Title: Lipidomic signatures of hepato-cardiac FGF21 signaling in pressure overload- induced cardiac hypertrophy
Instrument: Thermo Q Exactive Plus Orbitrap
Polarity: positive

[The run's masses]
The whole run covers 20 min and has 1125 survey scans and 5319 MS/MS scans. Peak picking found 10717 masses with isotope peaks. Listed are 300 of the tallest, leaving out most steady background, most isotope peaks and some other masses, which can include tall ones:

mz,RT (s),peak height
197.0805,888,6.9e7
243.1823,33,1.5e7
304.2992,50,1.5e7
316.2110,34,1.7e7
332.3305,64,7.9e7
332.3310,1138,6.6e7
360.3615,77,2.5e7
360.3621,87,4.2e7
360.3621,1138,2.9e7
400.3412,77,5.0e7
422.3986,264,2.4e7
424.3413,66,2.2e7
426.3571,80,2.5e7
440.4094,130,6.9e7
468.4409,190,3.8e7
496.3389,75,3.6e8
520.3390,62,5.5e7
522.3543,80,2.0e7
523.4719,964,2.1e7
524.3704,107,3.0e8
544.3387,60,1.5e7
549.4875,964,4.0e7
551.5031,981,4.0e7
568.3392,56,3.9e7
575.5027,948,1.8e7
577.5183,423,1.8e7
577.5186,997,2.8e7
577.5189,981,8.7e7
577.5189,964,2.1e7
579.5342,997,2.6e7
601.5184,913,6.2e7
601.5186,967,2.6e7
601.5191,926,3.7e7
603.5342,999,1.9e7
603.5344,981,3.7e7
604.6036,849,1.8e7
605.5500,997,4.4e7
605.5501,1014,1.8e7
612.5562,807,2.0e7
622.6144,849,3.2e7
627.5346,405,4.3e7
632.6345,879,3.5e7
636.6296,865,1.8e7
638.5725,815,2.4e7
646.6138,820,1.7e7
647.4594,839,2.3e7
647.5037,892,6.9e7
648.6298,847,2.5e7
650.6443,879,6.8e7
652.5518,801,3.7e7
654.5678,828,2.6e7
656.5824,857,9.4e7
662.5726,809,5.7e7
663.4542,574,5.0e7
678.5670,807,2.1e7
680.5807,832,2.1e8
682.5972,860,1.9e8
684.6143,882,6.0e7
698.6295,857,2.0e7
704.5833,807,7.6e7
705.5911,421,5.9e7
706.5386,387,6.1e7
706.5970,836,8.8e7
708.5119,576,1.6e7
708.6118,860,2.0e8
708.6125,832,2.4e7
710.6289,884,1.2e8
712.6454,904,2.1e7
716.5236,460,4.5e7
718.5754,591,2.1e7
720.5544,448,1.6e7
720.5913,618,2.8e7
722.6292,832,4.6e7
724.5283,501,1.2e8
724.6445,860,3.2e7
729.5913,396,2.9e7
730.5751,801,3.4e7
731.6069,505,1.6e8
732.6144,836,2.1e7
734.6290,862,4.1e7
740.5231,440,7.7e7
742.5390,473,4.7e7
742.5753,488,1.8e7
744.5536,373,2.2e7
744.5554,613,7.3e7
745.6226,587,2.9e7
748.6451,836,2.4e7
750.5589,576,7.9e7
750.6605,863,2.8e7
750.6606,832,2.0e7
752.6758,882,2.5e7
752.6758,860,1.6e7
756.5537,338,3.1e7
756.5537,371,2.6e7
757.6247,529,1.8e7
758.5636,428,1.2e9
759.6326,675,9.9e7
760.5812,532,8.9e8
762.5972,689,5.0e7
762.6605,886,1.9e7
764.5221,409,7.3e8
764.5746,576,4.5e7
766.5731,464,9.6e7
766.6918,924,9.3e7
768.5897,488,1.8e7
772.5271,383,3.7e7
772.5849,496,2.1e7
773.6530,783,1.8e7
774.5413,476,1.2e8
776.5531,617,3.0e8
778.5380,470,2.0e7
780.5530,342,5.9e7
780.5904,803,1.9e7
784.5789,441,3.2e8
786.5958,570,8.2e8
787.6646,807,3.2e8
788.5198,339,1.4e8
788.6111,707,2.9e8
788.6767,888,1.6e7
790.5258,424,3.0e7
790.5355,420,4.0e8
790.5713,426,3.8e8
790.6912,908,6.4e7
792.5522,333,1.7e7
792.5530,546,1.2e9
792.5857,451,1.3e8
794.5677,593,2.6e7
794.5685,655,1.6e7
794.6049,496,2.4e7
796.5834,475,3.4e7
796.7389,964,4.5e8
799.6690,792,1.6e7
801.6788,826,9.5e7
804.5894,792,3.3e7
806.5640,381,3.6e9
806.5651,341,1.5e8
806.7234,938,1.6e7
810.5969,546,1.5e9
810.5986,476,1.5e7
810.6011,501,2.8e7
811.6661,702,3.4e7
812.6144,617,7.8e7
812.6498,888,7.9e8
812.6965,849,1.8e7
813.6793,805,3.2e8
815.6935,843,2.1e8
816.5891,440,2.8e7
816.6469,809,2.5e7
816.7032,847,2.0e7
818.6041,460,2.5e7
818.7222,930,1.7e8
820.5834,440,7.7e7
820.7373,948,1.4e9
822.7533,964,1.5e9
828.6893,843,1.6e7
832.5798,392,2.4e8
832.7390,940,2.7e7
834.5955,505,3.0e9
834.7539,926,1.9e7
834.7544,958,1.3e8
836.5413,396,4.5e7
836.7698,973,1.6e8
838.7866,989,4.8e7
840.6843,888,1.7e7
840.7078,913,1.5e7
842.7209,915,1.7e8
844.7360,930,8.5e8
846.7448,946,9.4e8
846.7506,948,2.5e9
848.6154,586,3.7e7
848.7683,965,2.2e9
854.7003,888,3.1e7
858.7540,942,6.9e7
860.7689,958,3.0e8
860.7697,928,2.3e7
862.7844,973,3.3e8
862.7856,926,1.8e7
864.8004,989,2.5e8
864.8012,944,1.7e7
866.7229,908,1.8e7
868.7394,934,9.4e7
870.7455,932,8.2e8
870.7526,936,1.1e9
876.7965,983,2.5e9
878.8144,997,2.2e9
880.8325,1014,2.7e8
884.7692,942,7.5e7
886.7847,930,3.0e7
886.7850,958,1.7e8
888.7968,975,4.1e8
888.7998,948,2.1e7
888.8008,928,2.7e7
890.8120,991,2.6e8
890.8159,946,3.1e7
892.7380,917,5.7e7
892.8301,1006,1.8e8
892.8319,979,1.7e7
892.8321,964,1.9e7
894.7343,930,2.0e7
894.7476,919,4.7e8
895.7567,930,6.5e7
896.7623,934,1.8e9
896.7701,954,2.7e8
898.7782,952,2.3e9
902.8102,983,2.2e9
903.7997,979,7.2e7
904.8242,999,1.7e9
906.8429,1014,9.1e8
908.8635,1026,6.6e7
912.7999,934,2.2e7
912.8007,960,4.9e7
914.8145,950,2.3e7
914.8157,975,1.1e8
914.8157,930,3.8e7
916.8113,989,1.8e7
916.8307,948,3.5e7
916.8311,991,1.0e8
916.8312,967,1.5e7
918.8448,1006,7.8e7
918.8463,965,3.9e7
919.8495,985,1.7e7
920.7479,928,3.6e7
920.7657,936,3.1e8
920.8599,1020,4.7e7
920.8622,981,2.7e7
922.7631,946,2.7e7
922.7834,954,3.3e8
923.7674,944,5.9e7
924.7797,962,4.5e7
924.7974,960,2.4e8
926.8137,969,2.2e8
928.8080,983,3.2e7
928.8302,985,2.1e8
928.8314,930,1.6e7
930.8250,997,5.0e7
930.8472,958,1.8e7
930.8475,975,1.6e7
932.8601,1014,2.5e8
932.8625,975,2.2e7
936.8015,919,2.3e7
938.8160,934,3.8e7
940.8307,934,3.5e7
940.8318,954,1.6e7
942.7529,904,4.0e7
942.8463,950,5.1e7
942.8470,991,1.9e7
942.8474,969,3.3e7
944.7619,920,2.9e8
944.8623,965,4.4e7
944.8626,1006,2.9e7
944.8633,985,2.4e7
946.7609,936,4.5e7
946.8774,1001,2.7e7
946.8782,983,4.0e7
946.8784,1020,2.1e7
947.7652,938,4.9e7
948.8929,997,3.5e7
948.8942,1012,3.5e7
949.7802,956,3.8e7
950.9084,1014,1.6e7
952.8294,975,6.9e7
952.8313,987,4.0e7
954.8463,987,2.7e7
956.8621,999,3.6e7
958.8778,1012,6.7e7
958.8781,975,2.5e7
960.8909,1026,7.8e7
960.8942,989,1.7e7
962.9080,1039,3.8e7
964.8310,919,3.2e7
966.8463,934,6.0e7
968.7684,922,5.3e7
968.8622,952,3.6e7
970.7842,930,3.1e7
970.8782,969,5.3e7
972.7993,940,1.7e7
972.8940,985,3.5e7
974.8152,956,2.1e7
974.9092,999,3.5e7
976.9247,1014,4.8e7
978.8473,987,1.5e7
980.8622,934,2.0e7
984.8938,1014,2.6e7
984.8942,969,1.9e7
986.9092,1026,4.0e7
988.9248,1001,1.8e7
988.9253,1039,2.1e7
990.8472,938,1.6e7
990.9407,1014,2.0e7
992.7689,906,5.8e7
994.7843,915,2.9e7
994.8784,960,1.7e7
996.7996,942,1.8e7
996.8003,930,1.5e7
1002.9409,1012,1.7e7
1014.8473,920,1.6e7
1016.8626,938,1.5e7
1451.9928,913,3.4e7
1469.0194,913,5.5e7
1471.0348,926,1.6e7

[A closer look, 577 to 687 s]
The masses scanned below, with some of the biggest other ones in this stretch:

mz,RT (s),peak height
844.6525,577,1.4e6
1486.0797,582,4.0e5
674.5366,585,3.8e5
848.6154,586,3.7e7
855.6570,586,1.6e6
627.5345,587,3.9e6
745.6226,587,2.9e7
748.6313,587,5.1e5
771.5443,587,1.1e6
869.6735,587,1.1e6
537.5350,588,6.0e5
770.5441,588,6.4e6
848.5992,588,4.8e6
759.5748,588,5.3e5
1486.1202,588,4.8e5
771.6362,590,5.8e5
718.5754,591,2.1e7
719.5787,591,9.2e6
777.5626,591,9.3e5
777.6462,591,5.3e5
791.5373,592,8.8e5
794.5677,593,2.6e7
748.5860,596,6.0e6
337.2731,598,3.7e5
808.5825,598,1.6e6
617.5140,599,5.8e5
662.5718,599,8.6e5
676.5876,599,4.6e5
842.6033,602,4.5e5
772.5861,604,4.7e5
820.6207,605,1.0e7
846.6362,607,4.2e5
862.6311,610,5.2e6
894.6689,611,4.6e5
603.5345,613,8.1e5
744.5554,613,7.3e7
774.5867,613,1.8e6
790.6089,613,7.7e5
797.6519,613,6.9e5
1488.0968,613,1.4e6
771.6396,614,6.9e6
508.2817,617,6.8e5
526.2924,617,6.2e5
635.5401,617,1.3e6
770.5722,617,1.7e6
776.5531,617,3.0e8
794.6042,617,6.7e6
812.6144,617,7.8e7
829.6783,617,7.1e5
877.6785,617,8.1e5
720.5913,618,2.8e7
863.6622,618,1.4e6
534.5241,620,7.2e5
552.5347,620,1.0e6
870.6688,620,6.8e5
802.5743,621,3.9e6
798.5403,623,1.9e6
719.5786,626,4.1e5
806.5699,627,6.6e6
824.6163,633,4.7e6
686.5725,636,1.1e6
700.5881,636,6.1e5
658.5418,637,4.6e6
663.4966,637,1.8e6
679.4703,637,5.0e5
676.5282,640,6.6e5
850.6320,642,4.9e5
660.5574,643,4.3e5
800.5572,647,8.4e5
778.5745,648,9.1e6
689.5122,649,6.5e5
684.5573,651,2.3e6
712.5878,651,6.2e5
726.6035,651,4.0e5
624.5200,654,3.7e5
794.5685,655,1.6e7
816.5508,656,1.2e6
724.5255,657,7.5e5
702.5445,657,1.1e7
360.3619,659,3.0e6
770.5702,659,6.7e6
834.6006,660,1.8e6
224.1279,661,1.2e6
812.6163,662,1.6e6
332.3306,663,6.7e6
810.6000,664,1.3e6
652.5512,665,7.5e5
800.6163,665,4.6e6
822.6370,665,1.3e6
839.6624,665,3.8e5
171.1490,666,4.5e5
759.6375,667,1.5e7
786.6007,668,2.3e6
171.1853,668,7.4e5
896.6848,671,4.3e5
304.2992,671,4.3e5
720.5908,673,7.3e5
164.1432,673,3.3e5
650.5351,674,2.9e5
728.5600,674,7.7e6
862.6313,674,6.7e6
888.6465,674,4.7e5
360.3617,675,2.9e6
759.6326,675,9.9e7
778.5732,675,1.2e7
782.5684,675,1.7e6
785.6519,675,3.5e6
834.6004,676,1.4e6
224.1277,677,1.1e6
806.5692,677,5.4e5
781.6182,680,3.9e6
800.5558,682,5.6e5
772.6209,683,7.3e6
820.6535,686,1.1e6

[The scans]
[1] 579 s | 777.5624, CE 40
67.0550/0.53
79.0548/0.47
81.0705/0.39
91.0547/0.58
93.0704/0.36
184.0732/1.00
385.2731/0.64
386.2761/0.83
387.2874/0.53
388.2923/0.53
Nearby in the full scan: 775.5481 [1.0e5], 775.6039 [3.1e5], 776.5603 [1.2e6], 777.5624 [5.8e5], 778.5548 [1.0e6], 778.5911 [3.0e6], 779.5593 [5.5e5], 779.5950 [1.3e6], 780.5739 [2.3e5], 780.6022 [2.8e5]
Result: Best ion formula, uncertain: C45H79NO7P+. (p = 0.83) Likely class: Glycerophospholipids. The selected precursor is its M+1 isotope peak.

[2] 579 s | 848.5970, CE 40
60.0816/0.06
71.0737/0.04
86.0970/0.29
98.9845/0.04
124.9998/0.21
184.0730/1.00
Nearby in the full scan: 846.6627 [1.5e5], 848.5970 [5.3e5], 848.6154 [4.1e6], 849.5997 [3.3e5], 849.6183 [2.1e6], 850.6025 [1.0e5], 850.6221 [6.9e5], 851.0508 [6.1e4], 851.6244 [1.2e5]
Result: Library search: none. Formula: undetermined. By mass alone: 86.0970 C5H12N+, 60.0816 C3H10N+. The spectrum may be mixed.

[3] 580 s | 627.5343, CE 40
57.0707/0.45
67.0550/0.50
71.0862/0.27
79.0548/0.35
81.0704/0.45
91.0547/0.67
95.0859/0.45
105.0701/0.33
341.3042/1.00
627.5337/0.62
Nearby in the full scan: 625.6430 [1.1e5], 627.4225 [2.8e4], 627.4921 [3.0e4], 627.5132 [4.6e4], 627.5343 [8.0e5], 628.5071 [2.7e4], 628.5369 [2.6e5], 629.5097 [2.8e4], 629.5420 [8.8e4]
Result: Best ion formula, uncertain: C41H71O4+. (p = 0.51).
Fragment ions: m/z 57.0707 C4H9+ | m/z 67.0550 C5H7+ | m/z 71.0862 C5H11+ | m/z 79.0548 C6H7+ | m/z 81.0704 C6H9+ | m/z 91.0547 C7H7+ | m/z 95.0859 C7H11+ | m/z 105.0701 C8H9+ | m/z 341.3042 C21H41O3+ | m/z 627.5337 C41H71O4+ precursor

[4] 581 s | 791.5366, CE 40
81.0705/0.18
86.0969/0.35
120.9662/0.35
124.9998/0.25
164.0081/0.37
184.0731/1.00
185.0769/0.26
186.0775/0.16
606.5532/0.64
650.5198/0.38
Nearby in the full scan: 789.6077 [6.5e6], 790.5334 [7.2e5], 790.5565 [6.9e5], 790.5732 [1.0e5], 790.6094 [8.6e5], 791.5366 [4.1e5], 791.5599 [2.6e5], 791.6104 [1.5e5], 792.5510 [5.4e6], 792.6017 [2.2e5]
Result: Best ion formula, uncertain: C45H77NO8P+. The selected precursor is its M+1 isotope peak. (p = 0.76) The spectrum may be mixed.

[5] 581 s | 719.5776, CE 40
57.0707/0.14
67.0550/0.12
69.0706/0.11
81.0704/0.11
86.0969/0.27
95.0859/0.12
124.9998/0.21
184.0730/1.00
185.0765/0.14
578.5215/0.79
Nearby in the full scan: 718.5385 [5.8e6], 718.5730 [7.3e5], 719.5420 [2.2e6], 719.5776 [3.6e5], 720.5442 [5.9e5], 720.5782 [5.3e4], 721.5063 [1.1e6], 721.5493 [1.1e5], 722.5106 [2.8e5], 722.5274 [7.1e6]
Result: Lipid PC O-32:1 (C40H80NO7P, [M+H]+); chains and positions are not fixed. The selected precursor is its M+1 isotope peak. (p = 0.91) The spectrum may be mixed.

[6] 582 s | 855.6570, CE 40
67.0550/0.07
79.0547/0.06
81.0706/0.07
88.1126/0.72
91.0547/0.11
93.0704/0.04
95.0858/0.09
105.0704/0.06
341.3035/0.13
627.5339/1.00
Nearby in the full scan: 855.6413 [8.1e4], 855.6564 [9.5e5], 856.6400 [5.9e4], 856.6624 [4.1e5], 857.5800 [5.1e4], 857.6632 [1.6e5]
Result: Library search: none. Formula: undetermined. By mass alone: 105.0704 C8H9+, 95.0858 C7H11+, 91.0547 C7H7+, 88.1126 C5H14N+, 81.0706 C6H9+, 79.0547 C6H7+, 67.0550 C5H7+.

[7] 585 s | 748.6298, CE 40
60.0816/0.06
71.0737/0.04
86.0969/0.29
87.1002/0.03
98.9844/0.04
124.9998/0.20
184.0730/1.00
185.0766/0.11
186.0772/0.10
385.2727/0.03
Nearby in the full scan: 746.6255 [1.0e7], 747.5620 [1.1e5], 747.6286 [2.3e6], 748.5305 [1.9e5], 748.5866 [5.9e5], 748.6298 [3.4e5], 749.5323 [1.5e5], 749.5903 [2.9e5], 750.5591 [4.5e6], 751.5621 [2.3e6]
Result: Tentatively the lipid SM 36:1;O2 (C41H83N2O6P, [M+NH4]+). Another ion of the same compound would help confirm this. (p = 0.55) The spectrum may be mixed.
Fragment ions: m/z 60.0816 C3H10N+ | m/z 86.0969 C5H12N+ | m/z 124.9998 C2H6O4P+

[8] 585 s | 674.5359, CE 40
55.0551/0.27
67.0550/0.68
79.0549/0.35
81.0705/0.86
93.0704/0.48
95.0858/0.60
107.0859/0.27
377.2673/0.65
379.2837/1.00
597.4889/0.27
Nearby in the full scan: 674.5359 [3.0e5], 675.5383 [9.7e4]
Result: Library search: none. Formula: undetermined. By mass alone: 107.0859 C8H11+, 95.0858 C7H11+, 93.0704 C7H9+, 81.0705 C6H9+, 79.0549 C6H7+, 67.0550 C5H7+, 55.0551 C4H7+.

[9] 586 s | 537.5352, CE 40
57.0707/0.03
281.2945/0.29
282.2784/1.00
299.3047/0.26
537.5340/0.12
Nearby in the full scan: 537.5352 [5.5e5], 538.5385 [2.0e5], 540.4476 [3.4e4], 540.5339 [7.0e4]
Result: Tentatively N-[2-(hexadecanoylamino)ethyl]hexadecanamide, CCCCCCCCCCCCCCCC(=O)NCCNC(=O)CCCCCCCCCCCCCCC or a related isomer (C34H68N2O2, [M+H]+). (p = 0.51). Likely class: Fatty Acyls.
Fragment ions: m/z 281.2945 C18H37N2+ | m/z 282.2784 C18H36NO+ | m/z 537.5340 C34H69N2O2+ precursor
Chance of each structure for C34H68N2O2 [M+H]+: N-[2-(hexadecanoylamino)ethyl]hexadecanamide, CCCCCCCCCCCCCCCC(=O)NCCNC(=O)CCCCCCCCCCCCCCC (0.47) | 2-hexyl-N-[2-(2-hexyldecanoylamino)ethyl]decanamide, CCCCCCCCC(CCCCCC)C(=O)NCCNC(=O)C(CCCCCC)CCCCCCCC (0.04) | not listed (0.49)

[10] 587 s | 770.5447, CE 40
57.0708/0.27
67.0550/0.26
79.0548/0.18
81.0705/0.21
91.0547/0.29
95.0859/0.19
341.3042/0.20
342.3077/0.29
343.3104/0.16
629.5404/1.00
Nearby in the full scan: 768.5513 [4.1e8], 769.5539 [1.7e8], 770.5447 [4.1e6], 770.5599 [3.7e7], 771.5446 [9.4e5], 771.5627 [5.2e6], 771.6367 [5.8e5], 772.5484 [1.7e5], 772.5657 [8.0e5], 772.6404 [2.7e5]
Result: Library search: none. Formula: undetermined. By mass alone: 95.0859 C7H11+, 91.0547 C7H7+, 81.0705 C6H9+, 79.0548 C6H7+, 67.0550 C5H7+, 57.0708 C4H9+. Often a marker: 91.0547 (benzyl or tropylium); isomers are possible. The spectrum may be mixed.

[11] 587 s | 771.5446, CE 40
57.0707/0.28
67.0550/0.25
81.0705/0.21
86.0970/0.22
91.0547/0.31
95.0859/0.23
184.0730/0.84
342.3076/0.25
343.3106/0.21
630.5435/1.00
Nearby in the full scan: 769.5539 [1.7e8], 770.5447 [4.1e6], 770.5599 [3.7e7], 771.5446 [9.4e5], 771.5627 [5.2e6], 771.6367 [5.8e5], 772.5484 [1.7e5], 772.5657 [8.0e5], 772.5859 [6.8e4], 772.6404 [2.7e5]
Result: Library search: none. Formula: undetermined. By mass alone: 95.0859 C7H11+, 91.0547 C7H7+, 86.0970 C5H12N+, 81.0705 C6H9+, 67.0550 C5H7+, 57.0707 C4H9+. Often a marker: 91.0547 (benzyl or tropylium); isomers are possible. The spectrum may be mixed.

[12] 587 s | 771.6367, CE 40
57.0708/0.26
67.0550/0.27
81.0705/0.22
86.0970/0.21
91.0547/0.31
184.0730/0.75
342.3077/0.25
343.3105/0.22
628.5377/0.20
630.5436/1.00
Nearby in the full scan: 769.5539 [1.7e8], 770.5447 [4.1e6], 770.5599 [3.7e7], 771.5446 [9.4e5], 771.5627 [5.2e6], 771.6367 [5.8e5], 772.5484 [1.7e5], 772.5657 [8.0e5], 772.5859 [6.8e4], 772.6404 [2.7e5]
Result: Composition C44H88N2O6P+; not identified further. This scan alone may not settle the call. (p = 0.95) The spectrum may be mixed.
Fragment ions: m/z 57.0708 C4H9+ | m/z 67.0550 C5H7+ | m/z 81.0705 C6H9+ | m/z 86.0970 C5H12N+ | m/z 91.0547 C7H7+ | m/z 184.0730 C5H15NO4P+ | m/z 343.3105 C23H39N2+

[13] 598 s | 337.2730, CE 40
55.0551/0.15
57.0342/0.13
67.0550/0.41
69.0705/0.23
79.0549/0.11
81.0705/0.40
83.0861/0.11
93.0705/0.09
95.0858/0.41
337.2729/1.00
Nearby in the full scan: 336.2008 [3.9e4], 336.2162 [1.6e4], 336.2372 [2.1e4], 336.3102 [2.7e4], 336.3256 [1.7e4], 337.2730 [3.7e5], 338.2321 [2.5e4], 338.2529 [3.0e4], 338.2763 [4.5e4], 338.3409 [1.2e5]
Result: Probably MG 18:2, C21H38O4, as [M+H-H2O]+. (p = 0.90).
Fragment ions: m/z 55.0551 C4H7+ | m/z 57.0342 C3H5O+ | m/z 67.0550 C5H7+ | m/z 69.0705 C5H9+ | m/z 79.0549 C6H7+ | m/z 81.0705 C6H9+ | m/z 83.0861 C6H11+ | m/z 93.0705 C7H9+ | m/z 95.0858 C7H11+ | m/z 337.2729 C21H37O3+ precursor

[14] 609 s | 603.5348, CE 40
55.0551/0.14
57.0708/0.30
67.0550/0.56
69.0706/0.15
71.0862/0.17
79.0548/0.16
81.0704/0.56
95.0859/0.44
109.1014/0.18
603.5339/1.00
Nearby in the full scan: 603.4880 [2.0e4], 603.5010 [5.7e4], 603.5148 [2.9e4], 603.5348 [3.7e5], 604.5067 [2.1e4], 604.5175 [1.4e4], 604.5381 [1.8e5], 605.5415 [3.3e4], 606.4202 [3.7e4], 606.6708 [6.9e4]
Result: Best ion formula, uncertain: C39H71O4+. (p = 0.81).
Fragment ions: m/z 55.0551 C4H7+ | m/z 57.0708 C4H9+ | m/z 67.0550 C5H7+ | m/z 69.0706 C5H9+ | m/z 71.0862 C5H11+ | m/z 79.0548 C6H7+ | m/z 81.0704 C6H9+ | m/z 95.0859 C7H11+ | m/z 109.1014 C8H13+ | m/z 603.5339 C39H71O4+ precursor

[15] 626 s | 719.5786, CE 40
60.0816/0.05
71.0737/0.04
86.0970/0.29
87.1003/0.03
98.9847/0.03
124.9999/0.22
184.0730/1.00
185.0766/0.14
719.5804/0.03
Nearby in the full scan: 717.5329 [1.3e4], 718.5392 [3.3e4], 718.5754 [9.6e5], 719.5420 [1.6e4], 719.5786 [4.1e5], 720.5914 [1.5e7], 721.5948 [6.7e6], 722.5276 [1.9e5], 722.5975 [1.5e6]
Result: Lipid PC O-32:1 (C40H80NO7P, [M+H]+); chains and positions are not fixed. The selected precursor is its M+1 isotope peak. (p = 0.91)

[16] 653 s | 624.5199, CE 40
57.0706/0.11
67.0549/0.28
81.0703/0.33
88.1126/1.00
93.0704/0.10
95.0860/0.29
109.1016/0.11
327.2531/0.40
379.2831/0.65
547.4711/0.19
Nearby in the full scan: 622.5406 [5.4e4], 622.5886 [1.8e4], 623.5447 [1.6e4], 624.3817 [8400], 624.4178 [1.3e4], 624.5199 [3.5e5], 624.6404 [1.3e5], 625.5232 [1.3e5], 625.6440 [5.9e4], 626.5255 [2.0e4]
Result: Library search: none. Formula: undetermined. By mass alone: 109.1016 C8H13+, 95.0860 C7H11+, 93.0704 C7H9+, 88.1126 C5H14N+, 81.0703 C6H9+, 67.0549 C5H7+, 57.0706 C4H9+.

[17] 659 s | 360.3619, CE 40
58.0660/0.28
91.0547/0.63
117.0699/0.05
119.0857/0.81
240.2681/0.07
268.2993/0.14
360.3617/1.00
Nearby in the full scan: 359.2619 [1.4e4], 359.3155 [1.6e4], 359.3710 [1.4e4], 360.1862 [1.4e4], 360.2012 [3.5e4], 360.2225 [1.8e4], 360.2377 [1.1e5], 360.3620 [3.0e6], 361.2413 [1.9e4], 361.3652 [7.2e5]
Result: Composition C25H46N+; not identified further. (p = 1.00). Likely class: Benzene and substituted derivatives.
Fragment ions: m/z 58.0660 C3H8N+ | m/z 91.0547 C7H7+ | m/z 117.0699 C9H9+ | m/z 119.0857 C9H11+ | m/z 240.2681 C16H34N+ | m/z 268.2993 C18H38N+ loss of C7H8 | m/z 360.3617 C25H46N+ precursor

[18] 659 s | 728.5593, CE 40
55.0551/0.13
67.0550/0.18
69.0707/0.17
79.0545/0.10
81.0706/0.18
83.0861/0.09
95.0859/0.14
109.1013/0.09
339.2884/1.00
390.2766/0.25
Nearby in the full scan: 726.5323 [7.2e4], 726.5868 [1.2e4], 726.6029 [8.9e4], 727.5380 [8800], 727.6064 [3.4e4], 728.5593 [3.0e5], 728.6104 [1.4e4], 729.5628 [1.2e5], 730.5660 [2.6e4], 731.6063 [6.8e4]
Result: Composition C41H79NO7P+; not identified further. (p = 1.00). Likely class: Glycerophospholipids.
Fragment ions: m/z 55.0551 C4H7+ | m/z 67.0550 C5H7+ | m/z 69.0707 C5H9+ | m/z 79.0545 C6H7+ | m/z 81.0706 C6H9+ | m/z 83.0861 C6H11+ | m/z 95.0859 C7H11+ | m/z 109.1013 C8H13+ | m/z 339.2884 C21H39O3+ | m/z 390.2766 C20H41NO4P+

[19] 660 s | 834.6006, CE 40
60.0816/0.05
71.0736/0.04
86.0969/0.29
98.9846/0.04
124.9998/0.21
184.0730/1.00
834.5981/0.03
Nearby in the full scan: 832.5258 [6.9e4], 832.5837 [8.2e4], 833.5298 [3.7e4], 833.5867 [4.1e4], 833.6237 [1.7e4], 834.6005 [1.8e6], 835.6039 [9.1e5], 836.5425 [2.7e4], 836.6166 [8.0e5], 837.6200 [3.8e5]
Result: Lipid: PC 40:6 (C48H84NO8P, [M+H]+).
Fragment ions: m/z 60.0816 C3H10N+ | m/z 86.0969 C5H12N+ | m/z 124.9998 C2H6O4P+ | m/z 184.0730 C5H15NO4P+ | m/z 834.5981 C48H85NO8P+ precursor

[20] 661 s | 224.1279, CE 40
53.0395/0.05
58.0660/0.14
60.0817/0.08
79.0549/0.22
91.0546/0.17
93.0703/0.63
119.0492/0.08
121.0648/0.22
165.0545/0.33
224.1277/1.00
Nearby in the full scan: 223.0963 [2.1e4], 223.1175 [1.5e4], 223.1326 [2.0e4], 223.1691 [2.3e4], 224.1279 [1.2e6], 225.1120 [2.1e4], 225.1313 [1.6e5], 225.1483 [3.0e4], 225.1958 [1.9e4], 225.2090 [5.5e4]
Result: Composition C12H18NO3+; not identified further. (p = 1.00).
Fragment ions: m/z 53.0395 C4H5+ | m/z 58.0660 C3H8N+ | m/z 60.0817 C3H10N+ | m/z 79.0549 C6H7+ | m/z 91.0546 C7H7+ | m/z 93.0703 C7H9+ | m/z 119.0492 C8H7O+ | m/z 121.0648 C8H9O+ | m/z 165.0545 C9H9O3+ loss of C3H9N | m/z 224.1277 C12H18NO3+ precursor
Chance of each structure for C12H18NO3 [M]+: tyrosine betaine, C[N+](C)(C)C(Cc1ccc(O)cc1)C(=O)O (0.10) | C[N+](C)(C)CC(OC(=O)O)c1ccccc1 (in silico) (0.05) | not listed (0.85)

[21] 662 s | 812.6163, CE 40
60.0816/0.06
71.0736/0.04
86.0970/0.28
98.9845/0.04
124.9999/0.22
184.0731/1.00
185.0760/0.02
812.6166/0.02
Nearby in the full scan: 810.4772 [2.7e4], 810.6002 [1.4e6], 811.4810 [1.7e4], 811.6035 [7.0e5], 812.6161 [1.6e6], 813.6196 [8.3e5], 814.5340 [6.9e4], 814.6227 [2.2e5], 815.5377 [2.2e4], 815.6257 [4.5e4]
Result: phosphatidylcholine; PC 38:3; C46H86NO8P; [M+H]+.
Fragment ions: m/z 60.0816 C3H10N+ | m/z 86.0970 C5H12N+ | m/z 124.9999 C2H6O4P+ | m/z 184.0731 C5H15NO4P+ | m/z 812.6166 C46H87NO8P+ precursor

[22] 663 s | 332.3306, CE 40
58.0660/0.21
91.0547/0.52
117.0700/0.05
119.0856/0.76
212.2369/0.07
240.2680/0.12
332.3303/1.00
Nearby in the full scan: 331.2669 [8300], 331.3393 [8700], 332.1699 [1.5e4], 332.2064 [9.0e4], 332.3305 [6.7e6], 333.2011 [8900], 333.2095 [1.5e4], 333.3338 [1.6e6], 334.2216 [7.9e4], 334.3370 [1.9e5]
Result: Best ion formula, uncertain: C23H42N+. (p = 0.79).
Fragment ions: m/z 58.0660 C3H8N+ | m/z 91.0547 C7H7+ | m/z 117.0700 C9H9+ | m/z 119.0856 C9H11+ | m/z 212.2369 C14H30N+ | m/z 240.2680 C16H34N+ loss of C7H8 | m/z 332.3303 C23H42N+ precursor
Chance of each structure for C23H42N [M]+: dodecyl-[(4-ethylphenyl)methyl]-dimethylazanium, CCCCCCCCCCCC[N+](C)(C)Cc1ccc(CC)cc1 (0.27) | Benzyl-dimethyl-tetradecylammonium, CCCCCCCCCCCCCC[N+](C)(C)Cc1ccccc1 (0.08) | dodecyl-dimethyl-(1-phenylpropan-2-yl)azanium, CCCCCCCCCCCC[N+](C)(C)C(C)Cc1ccccc1 (0.06) | not listed (0.59)

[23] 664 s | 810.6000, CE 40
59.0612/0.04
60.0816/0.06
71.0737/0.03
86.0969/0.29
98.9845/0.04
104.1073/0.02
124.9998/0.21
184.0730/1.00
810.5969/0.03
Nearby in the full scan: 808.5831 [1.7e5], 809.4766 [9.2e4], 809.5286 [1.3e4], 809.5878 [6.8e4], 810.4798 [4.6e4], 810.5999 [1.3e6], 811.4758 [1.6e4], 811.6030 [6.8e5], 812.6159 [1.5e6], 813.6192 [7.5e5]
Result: Fragments are those of a phosphatidylcholine. Mass fits PC 38:4, C46H84NO8P, as [M+H]+.
Fragment ions: m/z 60.0816 C3H10N+ | m/z 86.0969 C5H12N+ | m/z 124.9998 C2H6O4P+ | m/z 184.0730 C5H15NO4P+ | m/z 810.5969 C46H85NO8P+ precursor

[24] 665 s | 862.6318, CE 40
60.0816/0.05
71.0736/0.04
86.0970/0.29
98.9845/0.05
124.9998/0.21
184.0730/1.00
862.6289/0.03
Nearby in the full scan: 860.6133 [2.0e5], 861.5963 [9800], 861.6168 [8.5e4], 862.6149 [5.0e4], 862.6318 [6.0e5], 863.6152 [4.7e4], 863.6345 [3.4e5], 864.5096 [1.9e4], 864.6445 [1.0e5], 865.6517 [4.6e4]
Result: [M+H]+ of PC 42:6, C50H88NO8P (rule-based lipid annotation).
Fragment ions: m/z 60.0816 C3H10N+ | m/z 86.0970 C5H12N+ | m/z 98.9845 H4O4P+ | m/z 124.9998 C2H6O4P+ | m/z 184.0730 C5H15NO4P+ | m/z 862.6289 C50H89NO8P+ precursor

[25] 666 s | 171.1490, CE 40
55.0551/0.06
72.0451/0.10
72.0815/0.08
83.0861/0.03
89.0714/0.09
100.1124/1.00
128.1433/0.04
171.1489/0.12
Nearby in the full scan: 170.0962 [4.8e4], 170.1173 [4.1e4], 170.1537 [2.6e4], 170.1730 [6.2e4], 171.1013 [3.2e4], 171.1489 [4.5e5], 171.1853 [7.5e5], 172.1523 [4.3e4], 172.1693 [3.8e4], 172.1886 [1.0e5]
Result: Ion C9H19N2O+, likely [M+H]+ of C9H18N2O; structure open. (p = 0.93).
Fragment ions: m/z 55.0551 C4H7+ | m/z 72.0451 C3H6NO+ loss of C6H13N | m/z 72.0815 C4H10N+ loss of C5H9NO | m/z 89.0714 C3H9N2O+ loss of C6H10 | m/z 100.1124 C6H14N+ loss of C3H5NO | m/z 128.1433 C8H18N+ loss of HNCO | m/z 171.1489 C9H19N2O+ precursor
Chance of each structure for C9H18N2O [M+H]+: 3-amino-N-cyclohexylpropanamide, NCCC(=O)NC1CCCCC1 (0.04) | 1-Cyclohexyl-3-ethylurea, CCNC(=O)NC1CCCCC1 (0.04) | 2-amino-N-cyclohexylpropanamide, CC(N)C(=O)NC1CCCCC1 (0.03) | not listed (0.89)

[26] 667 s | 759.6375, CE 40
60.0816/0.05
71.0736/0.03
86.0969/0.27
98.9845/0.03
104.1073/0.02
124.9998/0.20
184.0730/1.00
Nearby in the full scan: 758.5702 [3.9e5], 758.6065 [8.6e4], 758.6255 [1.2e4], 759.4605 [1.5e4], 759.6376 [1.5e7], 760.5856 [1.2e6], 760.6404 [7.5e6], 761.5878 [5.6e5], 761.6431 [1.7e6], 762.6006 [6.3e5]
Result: [M+H]+ of SM 38:1;O2, C43H87N2O6P (rule-based lipid annotation).
Fragment ions: m/z 60.0816 C3H10N+ | m/z 86.0969 C5H12N+ | m/z 124.9998 C2H6O4P+ | m/z 184.0730 C5H15NO4P+

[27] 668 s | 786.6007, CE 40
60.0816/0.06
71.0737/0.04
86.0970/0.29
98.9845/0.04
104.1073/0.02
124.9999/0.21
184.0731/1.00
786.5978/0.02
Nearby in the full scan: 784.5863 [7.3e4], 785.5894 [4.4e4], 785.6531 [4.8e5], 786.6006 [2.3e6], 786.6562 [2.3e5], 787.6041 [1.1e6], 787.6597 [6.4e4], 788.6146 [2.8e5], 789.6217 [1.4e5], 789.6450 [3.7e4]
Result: PC 36:2, C44H84NO8P, [M+H]+; phosphatidylcholine by its class-specific fragments.
Fragment ions: m/z 60.0816 C3H10N+ | m/z 86.0970 C5H12N+ | m/z 124.9999 C2H6O4P+ | m/z 184.0731 C5H15NO4P+ | m/z 786.5978 C44H85NO8P+ precursor

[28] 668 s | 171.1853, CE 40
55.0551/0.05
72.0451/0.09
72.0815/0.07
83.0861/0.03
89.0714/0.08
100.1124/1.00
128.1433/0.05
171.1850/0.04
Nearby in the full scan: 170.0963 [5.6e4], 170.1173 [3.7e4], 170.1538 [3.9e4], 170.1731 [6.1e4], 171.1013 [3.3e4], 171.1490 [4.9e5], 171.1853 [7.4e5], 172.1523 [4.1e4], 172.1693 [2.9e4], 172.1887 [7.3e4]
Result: Ion C10H23N2+, likely [M+H]+ of C10H22N2; structure open. (p = 0.89).
Fragment ions: m/z 55.0551 C4H7+ | m/z 72.0815 C4H10N+ loss of C6H13N | m/z 100.1124 C6H14N+ loss of C4H9N | m/z 128.1433 C8H18N+ loss of C2H5N | m/z 171.1850 C10H23N2+ precursor

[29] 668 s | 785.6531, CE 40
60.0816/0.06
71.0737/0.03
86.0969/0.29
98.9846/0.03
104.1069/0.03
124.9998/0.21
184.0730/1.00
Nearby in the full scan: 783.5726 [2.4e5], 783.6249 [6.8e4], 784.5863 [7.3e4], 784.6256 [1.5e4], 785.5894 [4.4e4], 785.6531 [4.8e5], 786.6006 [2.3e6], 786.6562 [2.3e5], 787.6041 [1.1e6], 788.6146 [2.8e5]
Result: Lipid: SM 40:2;O2 (C45H89N2O6P, [M+H]+).
Fragment ions: m/z 60.0816 C3H10N+ | m/z 86.0969 C5H12N+ | m/z 124.9998 C2H6O4P+ | m/z 184.0730 C5H15NO4P+

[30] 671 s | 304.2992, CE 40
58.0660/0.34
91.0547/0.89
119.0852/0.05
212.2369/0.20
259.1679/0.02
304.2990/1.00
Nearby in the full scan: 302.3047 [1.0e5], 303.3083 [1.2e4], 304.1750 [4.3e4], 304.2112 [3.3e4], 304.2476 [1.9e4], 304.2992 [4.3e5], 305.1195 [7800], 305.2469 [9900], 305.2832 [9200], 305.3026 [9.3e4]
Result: [M]+ of C21H38N: Benzododecinium, CCCCCCCCCCCC[N+](C)(C)Cc1ccccc1, or an isomer much like it. (p = 0.97). Likely class: Benzene and substituted derivatives.
Fragment ions: m/z 58.0660 C3H8N+ | m/z 91.0547 C7H7+ | m/z 119.0852 C9H11+ | m/z 212.2369 C14H30N+ loss of C7H8 | m/z 304.2990 C21H38N+ precursor

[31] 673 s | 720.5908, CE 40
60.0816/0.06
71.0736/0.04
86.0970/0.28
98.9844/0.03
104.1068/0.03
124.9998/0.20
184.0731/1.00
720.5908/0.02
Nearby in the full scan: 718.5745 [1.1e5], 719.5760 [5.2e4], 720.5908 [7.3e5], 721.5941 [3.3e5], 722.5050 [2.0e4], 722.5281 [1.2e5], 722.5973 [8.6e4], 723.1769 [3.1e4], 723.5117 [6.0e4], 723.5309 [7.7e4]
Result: ether phosphatidylcholine; PC O-32:0; C40H82NO7P; [M+H]+.
Fragment ions: m/z 60.0816 C3H10N+ | m/z 86.0970 C5H12N+ | m/z 124.9998 C2H6O4P+ | m/z 184.0731 C5H15NO4P+ | m/z 720.5908 C40H83NO7P+ precursor

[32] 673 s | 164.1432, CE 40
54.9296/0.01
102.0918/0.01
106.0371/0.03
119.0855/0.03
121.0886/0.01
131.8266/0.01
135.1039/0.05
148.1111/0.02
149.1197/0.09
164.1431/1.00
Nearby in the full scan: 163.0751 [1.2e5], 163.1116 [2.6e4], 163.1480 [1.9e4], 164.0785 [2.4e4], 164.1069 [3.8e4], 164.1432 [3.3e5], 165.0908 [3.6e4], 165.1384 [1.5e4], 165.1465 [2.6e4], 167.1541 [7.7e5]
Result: Ion C11H18N+, likely [M+H]+ of C11H17N; structure open. (p = 0.93).
Fragment ions: m/z 119.0855 C9H11+ loss of C2H7N | m/z 121.0886 C8H11N+• | m/z 135.1039 C9H13N+• | m/z 149.1197 C10H15N+• | m/z 164.1431 C11H18N+ precursor

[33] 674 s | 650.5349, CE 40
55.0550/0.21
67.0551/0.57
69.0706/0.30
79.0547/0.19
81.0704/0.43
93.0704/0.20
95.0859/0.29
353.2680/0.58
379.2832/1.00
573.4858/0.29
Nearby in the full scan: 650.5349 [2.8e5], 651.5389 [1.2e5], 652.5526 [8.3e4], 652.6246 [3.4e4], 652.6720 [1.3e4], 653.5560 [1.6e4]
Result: Best ion formula, uncertain: C39H72NO6+.
Fragment ions: m/z 55.0550 C4H7+ | m/z 67.0551 C5H7+ | m/z 69.0706 C5H9+ | m/z 79.0547 C6H7+ | m/z 81.0704 C6H9+ | m/z 93.0704 C7H9+ | m/z 95.0859 C7H11+ | m/z 353.2680 C21H37O4+ | m/z 379.2832 C23H39O4+

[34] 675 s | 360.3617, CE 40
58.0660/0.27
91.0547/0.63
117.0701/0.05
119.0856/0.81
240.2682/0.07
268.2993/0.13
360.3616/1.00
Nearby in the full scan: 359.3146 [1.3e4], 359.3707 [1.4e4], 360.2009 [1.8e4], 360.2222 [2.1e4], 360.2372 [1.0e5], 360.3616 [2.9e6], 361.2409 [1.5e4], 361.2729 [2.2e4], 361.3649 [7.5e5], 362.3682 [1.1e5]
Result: Composition C25H46N+; not identified further. (p = 1.00). Likely class: Benzene and substituted derivatives.
Fragment ions: m/z 58.0660 C3H8N+ | m/z 91.0547 C7H7+ | m/z 117.0701 C9H9+ | m/z 119.0856 C9H11+ | m/z 240.2682 C16H34N+ | m/z 268.2993 C18H38N+ loss of C7H8 | m/z 360.3616 C25H46N+ precursor

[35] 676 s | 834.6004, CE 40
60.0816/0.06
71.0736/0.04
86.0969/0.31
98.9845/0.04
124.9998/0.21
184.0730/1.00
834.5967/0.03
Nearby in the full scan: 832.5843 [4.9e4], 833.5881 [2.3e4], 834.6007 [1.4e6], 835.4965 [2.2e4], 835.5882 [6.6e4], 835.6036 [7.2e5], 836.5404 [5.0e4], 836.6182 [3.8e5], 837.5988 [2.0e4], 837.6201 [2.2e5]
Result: Lipid PC 40:6 (C48H84NO8P, [M+H]+); chains and positions are not fixed. (p = 0.99).
Fragment ions: m/z 60.0816 C3H10N+ | m/z 86.0969 C5H12N+ | m/z 124.9998 C2H6O4P+ | m/z 184.0730 C5H15NO4P+ | m/z 834.5967 C48H85NO8P+ precursor

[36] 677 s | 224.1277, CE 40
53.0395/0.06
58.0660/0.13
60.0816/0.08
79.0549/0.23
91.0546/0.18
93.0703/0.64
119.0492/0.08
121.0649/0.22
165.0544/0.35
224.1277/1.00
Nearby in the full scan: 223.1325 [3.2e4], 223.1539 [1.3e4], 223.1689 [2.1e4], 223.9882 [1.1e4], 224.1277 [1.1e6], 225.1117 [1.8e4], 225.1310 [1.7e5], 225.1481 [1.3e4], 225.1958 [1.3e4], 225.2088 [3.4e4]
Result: Composition C12H18NO3+; not identified further. (p = 1.00).
Fragment ions: m/z 53.0395 C4H5+ | m/z 58.0660 C3H8N+ | m/z 60.0816 C3H10N+ | m/z 79.0549 C6H7+ | m/z 91.0546 C7H7+ | m/z 93.0703 C7H9+ | m/z 119.0492 C8H7O+ | m/z 121.0649 C8H9O+ | m/z 165.0544 C9H9O3+ loss of C3H9N | m/z 224.1277 C12H18NO3+ precursor
Chance of each structure for C12H18NO3 [M]+: tyrosine betaine, C[N+](C)(C)C(Cc1ccc(O)cc1)C(=O)O (0.10) | C[N+](C)(C)CC(OC(=O)O)c1ccccc1 (in silico) (0.05) | not listed (0.85)

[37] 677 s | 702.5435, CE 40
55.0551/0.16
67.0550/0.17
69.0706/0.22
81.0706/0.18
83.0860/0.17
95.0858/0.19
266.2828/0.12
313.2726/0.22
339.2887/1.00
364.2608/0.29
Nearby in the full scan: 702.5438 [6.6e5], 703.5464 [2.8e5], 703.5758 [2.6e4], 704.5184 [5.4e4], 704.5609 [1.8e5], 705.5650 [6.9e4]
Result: Lipid PE O-34:2 (C39H76NO7P, [M+H]+); chains and positions are not fixed. (p = 0.92).
Fragment ions: m/z 55.0551 C4H7+ | m/z 67.0550 C5H7+ | m/z 69.0706 C5H9+ | m/z 81.0706 C6H9+ | m/z 83.0860 C6H11+ | m/z 95.0858 C7H11+ | m/z 339.2887 C21H39O3+ | m/z 364.2608 C18H39NO4P+

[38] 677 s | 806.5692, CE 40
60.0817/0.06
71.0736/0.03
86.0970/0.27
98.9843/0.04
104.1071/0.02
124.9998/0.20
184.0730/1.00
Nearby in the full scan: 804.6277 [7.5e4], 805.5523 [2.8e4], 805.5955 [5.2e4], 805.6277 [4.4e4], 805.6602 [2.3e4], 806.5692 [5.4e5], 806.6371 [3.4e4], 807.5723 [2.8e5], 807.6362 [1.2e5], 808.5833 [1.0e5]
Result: PC 38:6, C46H80NO8P, [M+H]+; phosphatidylcholine by its class-specific fragments.
Fragment ions: m/z 60.0817 C3H10N+ | m/z 86.0970 C5H12N+ | m/z 124.9998 C2H6O4P+ | m/z 184.0730 C5H15NO4P+

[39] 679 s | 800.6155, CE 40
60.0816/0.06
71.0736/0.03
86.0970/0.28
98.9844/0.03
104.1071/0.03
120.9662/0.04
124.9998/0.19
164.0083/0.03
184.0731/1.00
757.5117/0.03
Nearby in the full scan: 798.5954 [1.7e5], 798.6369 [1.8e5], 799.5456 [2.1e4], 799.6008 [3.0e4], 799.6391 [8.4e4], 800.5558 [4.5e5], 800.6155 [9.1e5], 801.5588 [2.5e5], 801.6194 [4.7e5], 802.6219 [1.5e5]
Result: Composition C45H87NO8P+; not identified further. (p = 1.00). Likely class: Glycerophospholipids.
Fragment ions: m/z 60.0816 C3H10N+ | m/z 86.0970 C5H12N+ | m/z 124.9998 C2H6O4P+ | m/z 184.0731 C5H15NO4P+

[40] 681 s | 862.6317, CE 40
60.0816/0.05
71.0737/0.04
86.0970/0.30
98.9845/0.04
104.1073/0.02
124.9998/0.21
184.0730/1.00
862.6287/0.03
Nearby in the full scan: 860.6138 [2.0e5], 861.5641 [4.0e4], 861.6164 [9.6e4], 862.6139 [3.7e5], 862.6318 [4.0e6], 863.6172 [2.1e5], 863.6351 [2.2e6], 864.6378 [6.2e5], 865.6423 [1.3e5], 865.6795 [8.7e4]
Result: Lipid: PC 42:6 (C50H88NO8P, [M+H]+).
Fragment ions: m/z 60.0816 C3H10N+ | m/z 86.0970 C5H12N+ | m/z 124.9998 C2H6O4P+ | m/z 184.0730 C5H15NO4P+ | m/z 862.6287 C50H89NO8P+ precursor

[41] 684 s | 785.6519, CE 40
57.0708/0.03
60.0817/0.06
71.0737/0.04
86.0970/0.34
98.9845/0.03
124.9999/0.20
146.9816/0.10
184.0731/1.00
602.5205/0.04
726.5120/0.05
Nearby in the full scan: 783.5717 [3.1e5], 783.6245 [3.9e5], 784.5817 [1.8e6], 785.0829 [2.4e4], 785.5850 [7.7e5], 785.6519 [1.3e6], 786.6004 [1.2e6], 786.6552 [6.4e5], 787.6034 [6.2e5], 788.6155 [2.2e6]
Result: Lipid SM 40:2;O2 (C45H89N2O6P, [M+H]+); chains and positions are not fixed. (p = 0.93).
Fragment ions: m/z 60.0817 C3H10N+ | m/z 86.0970 C5H12N+ | m/z 124.9999 C2H6O4P+ | m/z 184.0731 C5H15NO4P+

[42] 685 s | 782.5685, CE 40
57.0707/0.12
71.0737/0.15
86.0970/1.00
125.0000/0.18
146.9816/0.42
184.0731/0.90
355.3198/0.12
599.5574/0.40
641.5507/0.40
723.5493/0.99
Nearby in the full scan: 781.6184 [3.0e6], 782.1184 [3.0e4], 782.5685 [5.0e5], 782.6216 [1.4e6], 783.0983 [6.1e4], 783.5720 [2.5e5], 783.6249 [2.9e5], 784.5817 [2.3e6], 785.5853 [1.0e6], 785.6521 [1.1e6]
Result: Composition C44H81NO8P+; not identified further. (p = 0.97). Likely class: Glycerophospholipids.
Fragment ions: m/z 57.0707 C4H9+ | m/z 86.0970 C5H12N+ | m/z 125.0000 C2H6O4P+ | m/z 184.0731 C5H15NO4P+ | m/z 355.3198 C22H43O3+ | m/z 641.5507 C42H73O4+

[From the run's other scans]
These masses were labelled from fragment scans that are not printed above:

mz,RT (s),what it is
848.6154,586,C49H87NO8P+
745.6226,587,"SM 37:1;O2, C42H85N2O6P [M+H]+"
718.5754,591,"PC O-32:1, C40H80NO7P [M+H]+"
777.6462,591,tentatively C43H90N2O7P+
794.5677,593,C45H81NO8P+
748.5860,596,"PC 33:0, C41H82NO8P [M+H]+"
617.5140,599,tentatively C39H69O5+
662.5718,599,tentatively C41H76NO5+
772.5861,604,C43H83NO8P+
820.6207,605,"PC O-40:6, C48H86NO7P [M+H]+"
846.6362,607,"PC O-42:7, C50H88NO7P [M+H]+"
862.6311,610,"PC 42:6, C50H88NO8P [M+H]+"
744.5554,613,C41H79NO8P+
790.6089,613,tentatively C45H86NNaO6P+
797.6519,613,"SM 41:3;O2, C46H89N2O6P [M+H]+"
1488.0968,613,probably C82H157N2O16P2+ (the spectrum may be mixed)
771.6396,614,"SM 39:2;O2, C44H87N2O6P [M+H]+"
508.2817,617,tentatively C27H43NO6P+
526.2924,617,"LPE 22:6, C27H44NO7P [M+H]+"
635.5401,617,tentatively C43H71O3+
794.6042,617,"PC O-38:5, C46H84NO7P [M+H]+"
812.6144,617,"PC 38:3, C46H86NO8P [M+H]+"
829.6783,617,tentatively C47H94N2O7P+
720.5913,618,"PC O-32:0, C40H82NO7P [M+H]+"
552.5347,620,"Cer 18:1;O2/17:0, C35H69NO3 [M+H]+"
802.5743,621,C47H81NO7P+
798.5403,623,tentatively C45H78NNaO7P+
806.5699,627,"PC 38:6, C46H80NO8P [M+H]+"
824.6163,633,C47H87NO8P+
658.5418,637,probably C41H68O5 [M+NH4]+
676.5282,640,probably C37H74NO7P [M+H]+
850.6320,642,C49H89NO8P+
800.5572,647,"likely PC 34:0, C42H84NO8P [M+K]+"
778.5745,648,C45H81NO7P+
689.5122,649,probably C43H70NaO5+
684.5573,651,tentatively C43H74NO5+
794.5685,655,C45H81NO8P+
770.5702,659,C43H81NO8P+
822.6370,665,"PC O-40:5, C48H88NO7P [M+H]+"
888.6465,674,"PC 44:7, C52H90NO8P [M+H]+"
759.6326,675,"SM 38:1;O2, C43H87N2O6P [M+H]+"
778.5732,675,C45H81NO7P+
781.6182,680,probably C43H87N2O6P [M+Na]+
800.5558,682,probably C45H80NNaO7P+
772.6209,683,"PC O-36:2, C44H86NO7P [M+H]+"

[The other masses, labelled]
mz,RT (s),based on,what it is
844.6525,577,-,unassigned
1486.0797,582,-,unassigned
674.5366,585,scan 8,unassigned
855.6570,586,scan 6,unassigned
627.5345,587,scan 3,tentatively C41H71O4+
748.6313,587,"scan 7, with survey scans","probably an isotope peak of 745.6226, and not the ion that its scan alone suggests"
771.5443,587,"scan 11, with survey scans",probably an isotope peak of 768.5516
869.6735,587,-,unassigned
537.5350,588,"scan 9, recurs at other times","tentatively N-[2-(hexadecanoylamino)ethyl]hexadecanamide or an isomer, C34H68N2O2 [M+H]+, usually a lab contaminant (perhaps background, or a peak's tail)"
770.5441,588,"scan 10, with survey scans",probably an isotope peak of 768.5516
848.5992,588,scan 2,unassigned
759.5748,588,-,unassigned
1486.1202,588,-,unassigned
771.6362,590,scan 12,probably C44H88N2O6P+ (the spectrum may be mixed)
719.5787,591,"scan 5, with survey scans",probably an isotope peak of 718.5754
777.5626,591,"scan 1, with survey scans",probably an isotope peak of 776.5586
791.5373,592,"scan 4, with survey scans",probably an isotope peak of 790.5338
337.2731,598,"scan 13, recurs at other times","likely MG 18:2, C21H38O4 [M+H-H2O]+ (perhaps background, or a peak's tail)"
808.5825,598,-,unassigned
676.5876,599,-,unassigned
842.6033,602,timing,probably [M+Na]+ of the molecule that gives 820.6207 (PC O-40:6)
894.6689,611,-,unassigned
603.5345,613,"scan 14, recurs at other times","tentatively C39H71O4+ (perhaps background, or a peak's tail)"
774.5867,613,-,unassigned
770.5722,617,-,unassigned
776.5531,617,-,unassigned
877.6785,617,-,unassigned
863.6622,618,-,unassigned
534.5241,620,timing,probably [M+H-H2O]+ of the molecule that gives 552.5347 (Cer 18:1;O2/17:0)
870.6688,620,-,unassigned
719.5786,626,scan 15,perhaps an isotope peak of C40H81NO7P+
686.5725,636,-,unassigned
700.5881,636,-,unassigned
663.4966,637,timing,probably [M+Na]+ of the molecule that gives 658.5418 (C41H68O5)
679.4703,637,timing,probably [M+K]+ of the molecule that gives 658.5418 (C41H68O5)
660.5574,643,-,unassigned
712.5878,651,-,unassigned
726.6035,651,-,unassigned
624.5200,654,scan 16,unassigned
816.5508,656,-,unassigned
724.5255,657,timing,probably [M+Na]+ of the molecule that gives 702.5445 (PE O-34:2)
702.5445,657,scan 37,"PE O-34:2, C39H76NO7P [M+H]+"
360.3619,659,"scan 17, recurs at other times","C25H46N+ (perhaps background, or a peak's tail)"
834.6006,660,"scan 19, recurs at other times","PC 40:6, C48H84NO8P [M+H]+ (perhaps background, or a peak's tail)"
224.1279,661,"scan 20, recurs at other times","C12H18NO3+ (perhaps background, or a peak's tail)"
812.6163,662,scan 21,"PC 38:3, C46H86NO8P [M+H]+"
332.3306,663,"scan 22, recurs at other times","tentatively C23H42N+ (perhaps background, or a peak's tail)"
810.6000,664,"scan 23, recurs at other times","PC 38:4, C46H84NO8P [M+H]+ (perhaps background, or a peak's tail)"
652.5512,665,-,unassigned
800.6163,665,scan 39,C45H87NO8P+
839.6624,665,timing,probably [M+NH4]+ of the molecule that gives 822.6370 (PC O-40:5)
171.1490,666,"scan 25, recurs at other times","probably C9H18N2O [M+H]+ (perhaps background, or a peak's tail)"
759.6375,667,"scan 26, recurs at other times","SM 38:1;O2, C43H87N2O6P [M+H]+ (perhaps background, or a peak's tail)"
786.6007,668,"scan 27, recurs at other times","PC 36:2, C44H84NO8P [M+H]+ (perhaps background, or a peak's tail)"
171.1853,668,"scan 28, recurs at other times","probably C10H22N2 [M+H]+ (perhaps background, or a peak's tail)"
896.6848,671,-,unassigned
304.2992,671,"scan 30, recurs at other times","Benzododecinium or an isomer, C21H38N [M]+, usually a lab contaminant (perhaps background, or a peak's tail)"
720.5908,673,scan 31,"PC O-32:0, C40H82NO7P [M+H]+"
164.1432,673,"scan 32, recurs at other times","probably C11H17N [M+H]+ (perhaps background, or a peak's tail)"
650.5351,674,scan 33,tentatively C39H72NO6+
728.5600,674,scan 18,C41H79NO7P+
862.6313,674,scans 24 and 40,"PC 42:6, C50H88NO8P [M+H]+"
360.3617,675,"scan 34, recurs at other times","C25H46N+ (perhaps background, or a peak's tail)"
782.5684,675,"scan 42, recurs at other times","C44H81NO8P+ (perhaps background, or a peak's tail)"
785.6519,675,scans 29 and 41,"SM 40:2;O2, C45H89N2O6P [M+H]+"
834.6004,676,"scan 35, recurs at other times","PC 40:6, C48H84NO8P [M+H]+ (perhaps background, or a peak's tail)"
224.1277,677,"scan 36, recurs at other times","C12H18NO3+ (perhaps background, or a peak's tail)"
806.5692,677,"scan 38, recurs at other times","PC 38:6, C46H80NO8P [M+H]+ (perhaps background, or a peak's tail)"
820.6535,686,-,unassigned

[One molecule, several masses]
- At 605 s, 2 masses probably come from one molecule, PC O-40:6 (C48H86NO7P): 820.6207 [M+H]+ and 842.6033 [M+Na]+.
- At 620 s, 2 masses probably come from one molecule, Cer 18:1;O2/17:0 (C35H69NO3): 552.5347 [M+H]+ and 534.5241 [M+H-H2O]+.
- At 637 s, 3 masses probably come from one molecule, C41H68O5: 658.5418 [M+NH4]+, 663.4966 [M+Na]+ and 679.4703 [M+K]+.
- At 657 s, 2 masses probably come from one molecule, PE O-34:2 (C39H76NO7P): 702.5445 [M+H]+ and 724.5255 [M+Na]+.
- At 665 s, 2 masses probably come from one molecule, PC O-40:5 (C48H88NO7P): 822.6370 [M+H]+ and 839.6624 [M+NH4]+.